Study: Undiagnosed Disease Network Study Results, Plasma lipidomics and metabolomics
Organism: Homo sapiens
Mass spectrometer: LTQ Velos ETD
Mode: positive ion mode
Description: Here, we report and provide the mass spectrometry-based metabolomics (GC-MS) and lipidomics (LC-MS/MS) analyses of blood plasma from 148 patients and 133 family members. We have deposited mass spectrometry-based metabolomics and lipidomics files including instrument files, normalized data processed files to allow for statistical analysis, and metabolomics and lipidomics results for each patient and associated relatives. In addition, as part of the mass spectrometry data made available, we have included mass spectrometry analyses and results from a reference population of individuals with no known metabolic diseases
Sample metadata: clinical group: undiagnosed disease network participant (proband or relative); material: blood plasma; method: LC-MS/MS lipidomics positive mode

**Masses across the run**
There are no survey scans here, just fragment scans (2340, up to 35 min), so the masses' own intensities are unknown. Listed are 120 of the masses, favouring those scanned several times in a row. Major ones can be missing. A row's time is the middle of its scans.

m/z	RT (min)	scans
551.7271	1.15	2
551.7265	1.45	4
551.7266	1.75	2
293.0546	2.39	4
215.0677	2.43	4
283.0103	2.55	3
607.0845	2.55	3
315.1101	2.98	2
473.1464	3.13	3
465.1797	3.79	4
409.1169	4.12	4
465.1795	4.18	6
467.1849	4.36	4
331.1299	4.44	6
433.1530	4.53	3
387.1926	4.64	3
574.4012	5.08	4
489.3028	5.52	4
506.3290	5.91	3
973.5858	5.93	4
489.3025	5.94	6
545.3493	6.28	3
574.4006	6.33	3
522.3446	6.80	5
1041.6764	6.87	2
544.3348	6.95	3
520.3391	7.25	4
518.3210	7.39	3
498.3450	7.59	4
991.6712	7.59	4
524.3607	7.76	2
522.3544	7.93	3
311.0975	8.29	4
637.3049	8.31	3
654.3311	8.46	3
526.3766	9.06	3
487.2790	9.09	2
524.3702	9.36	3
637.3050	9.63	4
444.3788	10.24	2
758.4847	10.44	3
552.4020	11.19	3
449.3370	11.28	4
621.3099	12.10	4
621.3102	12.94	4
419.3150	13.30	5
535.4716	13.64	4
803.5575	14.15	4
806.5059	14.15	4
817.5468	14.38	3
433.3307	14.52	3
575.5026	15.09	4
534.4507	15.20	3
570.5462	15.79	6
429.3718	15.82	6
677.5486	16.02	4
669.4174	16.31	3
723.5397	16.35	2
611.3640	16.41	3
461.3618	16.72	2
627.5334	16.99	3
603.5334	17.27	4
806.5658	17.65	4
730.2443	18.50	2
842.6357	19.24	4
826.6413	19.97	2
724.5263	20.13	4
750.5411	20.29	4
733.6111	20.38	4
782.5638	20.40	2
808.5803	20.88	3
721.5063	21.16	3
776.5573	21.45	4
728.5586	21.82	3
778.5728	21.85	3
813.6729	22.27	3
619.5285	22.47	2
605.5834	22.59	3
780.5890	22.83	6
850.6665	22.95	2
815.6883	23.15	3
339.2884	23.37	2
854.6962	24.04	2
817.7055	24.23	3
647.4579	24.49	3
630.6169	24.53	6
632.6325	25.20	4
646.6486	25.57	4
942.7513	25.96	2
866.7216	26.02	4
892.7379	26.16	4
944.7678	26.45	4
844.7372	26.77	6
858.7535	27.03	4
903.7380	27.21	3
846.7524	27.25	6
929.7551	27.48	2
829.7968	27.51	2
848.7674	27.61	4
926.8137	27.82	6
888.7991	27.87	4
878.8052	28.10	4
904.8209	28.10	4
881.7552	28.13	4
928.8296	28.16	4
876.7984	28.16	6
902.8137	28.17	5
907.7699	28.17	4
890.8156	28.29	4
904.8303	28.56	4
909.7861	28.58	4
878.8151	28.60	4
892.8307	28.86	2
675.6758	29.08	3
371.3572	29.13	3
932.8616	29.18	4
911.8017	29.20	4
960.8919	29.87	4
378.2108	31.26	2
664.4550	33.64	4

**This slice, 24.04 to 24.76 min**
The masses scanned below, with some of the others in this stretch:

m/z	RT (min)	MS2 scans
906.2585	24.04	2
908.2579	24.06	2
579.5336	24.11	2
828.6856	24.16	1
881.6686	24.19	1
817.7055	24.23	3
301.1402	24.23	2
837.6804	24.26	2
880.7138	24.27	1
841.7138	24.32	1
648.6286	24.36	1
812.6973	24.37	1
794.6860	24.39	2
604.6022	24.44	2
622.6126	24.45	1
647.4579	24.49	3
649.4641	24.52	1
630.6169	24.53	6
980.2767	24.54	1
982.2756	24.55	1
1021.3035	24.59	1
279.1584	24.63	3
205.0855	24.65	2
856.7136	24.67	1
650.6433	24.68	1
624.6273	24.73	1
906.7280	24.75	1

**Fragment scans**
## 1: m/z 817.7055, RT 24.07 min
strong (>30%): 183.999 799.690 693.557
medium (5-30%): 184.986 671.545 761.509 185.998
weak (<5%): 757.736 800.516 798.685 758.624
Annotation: Tentative composition C47H96N2O6P+. What was isolated is the M+2 isotope of that ion.

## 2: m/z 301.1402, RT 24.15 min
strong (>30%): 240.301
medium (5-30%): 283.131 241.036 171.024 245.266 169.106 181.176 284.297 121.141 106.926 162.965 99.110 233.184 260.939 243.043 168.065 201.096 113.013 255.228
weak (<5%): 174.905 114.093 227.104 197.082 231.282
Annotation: Composition C16H22NaO4+; not identified further. This ion alone may not settle the call.

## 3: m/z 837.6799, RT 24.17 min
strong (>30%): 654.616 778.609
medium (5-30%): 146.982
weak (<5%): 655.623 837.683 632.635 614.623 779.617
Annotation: Probably SM 42:1;O2, C47H95N2O6P, as [M+Na]+. (p = 0.83).
Annotated peaks:
  837.683 C47H95N2NaO6P+ precursor
  778.609 C44H86NNaO6P+
  146.982 C2H5NaO4P+

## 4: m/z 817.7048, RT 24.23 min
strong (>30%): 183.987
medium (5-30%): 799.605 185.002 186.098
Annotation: Tentative composition C47H96N2O6P+. What was isolated is the M+2 isotope of that ion.

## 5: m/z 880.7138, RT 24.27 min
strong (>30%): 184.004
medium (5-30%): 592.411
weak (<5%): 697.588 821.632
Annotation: Tentative composition C52H99NO7P+. This scan alone may not settle the call.

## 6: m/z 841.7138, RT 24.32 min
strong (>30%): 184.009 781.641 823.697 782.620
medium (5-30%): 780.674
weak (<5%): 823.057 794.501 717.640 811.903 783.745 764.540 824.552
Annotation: Tentative composition C49H98N2O6P+. This scan alone may not settle the call.

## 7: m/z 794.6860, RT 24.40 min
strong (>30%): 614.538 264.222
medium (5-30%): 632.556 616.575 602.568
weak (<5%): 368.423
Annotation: Composition C48H92NO7+; not identified further. This scan alone may not settle the call.

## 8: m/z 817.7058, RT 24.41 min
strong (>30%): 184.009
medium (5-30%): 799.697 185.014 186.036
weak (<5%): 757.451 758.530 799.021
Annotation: Tentative composition C47H96N2O6P+. What was isolated is the M+2 isotope of that ion.

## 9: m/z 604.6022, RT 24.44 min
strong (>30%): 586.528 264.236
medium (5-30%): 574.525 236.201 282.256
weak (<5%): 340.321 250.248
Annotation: Composition C40H78NO2+; not identified further. This scan alone may not settle the call. Some main peaks are unassigned, so the spectrum may be mixed.

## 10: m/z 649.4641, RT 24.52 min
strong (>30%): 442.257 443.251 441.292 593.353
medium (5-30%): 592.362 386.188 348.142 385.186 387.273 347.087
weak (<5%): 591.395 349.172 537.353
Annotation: Composition C42H64O3P+; not identified further. What was isolated is the M+2 isotope of that ion.

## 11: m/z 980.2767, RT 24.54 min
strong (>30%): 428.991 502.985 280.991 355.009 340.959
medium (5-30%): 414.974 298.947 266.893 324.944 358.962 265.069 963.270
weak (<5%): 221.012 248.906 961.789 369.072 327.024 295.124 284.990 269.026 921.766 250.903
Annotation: C45H51NNaO22+; most likely C45H51NO22 as [M+Na]+. No structure assigned. This scan alone may not settle the call. (p = 0.78).
Annotated peaks:
  428.991 C13H10NaO15+
  414.974 C12H8NaO15+
  280.991 C9H6NaO9+

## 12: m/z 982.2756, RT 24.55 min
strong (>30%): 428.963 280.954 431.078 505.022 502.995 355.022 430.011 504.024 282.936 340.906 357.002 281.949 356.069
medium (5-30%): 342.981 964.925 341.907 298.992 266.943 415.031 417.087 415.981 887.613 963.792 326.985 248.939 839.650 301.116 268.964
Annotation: Tentative composition C43H52NO25+. This scan alone may not settle the call. (p = 0.63).
Annotated peaks:
  504.024 C17H14NO17+
  502.995 C17H11O18+
  430.011 C11H12NO17+
  417.087 C13H21O15+
  415.031 C19H11O11+
  356.069 C22H12O5+•

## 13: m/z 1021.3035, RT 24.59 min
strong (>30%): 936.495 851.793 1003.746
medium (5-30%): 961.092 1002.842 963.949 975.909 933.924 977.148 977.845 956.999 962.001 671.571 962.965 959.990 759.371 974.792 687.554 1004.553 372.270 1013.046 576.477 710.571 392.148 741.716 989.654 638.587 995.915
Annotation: Tentative composition C47H54N2NaO22+. This ion alone may not settle the call.

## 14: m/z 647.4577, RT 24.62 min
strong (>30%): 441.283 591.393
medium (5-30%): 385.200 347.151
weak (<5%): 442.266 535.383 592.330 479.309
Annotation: Tentative composition C42H64O3P+. This scan alone may not settle the call.

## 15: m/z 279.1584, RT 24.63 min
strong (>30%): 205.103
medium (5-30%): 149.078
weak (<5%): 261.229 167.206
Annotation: Composition C16H23O4+; not identified further. This scan alone may not settle the call.

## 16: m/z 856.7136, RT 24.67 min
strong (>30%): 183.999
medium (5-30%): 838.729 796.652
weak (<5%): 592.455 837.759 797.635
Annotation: Tentative composition C50H99NO7P+. This scan alone may not settle the call.

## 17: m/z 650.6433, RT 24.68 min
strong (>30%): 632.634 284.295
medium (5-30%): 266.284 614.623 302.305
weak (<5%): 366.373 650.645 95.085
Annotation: A weak lead: Cer 42:1;O2, C42H83NO3, [M+H]+. (p = 0.67).
Annotated peaks:
  650.645 C42H84NO3+ precursor
  632.634 C42H82NO2+
  614.623 C42H80NO+
  302.305 C18H40NO2+
  284.295 C18H38NO+
  266.284 C18H36N+

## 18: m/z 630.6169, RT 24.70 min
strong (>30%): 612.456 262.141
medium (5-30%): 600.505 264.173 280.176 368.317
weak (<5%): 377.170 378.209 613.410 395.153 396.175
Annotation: Composition C42H80NO2+; not identified further. This scan alone may not settle the call. Some main peaks are unassigned, so the spectrum may be mixed.

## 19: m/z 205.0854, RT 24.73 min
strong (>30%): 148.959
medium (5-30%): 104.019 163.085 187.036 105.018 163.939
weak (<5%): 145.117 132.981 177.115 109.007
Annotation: Tentative composition C12H13O3+. This scan alone may not settle the call. Some main peaks are unassigned, so the spectrum may be mixed.

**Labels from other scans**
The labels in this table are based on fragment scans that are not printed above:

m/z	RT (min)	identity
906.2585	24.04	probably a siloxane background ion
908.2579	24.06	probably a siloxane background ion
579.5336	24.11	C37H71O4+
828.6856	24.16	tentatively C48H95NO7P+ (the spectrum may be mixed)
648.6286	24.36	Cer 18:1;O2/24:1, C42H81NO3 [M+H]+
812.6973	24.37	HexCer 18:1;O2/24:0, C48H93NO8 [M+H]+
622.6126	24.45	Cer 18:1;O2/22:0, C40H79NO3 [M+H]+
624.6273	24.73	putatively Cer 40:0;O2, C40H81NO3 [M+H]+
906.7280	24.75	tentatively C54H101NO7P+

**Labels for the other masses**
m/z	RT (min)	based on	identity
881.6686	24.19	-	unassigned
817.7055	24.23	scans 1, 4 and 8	perhaps an isotope peak of C47H96N2O6P+
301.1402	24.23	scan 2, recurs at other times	probably C16H22NaO4+ (perhaps background, or a peak's tail)
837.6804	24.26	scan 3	likely SM 42:1;O2, C47H95N2O6P [M+Na]+
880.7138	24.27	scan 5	tentatively C52H99NO7P+
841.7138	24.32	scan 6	tentatively C49H98N2O6P+
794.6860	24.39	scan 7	probably C48H92NO7+
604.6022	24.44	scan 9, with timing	probably [M+H-H2O]+ of the molecule that gives 622.6126 (Cer 18:1;O2/22:0)
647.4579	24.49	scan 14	tentatively C42H64O3P+
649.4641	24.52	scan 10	perhaps an isotope peak of C42H64O3P+
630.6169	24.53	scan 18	probably C42H80NO2+ (the spectrum may be mixed)
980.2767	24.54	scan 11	probably C45H51NO22 [M+Na]+
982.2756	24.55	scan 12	tentatively C43H52NO25+
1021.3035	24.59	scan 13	tentatively C47H54N2NaO22+
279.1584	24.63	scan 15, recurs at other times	probably C16H23O4+ (perhaps background, or a peak's tail)
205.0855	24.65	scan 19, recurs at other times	tentatively C12H13O3+ (the spectrum may be mixed) (perhaps background, or a peak's tail)
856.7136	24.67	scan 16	tentatively C50H99NO7P+
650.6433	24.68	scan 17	tentatively Cer 42:1;O2, C42H83NO3 [M+H]+

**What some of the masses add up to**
- At 24.45 min, 2 masses probably come from one molecule, Cer 18:1;O2/22:0 (C40H79NO3): 622.6126 [M+H]+ and 604.6022 [M+H-H2O]+.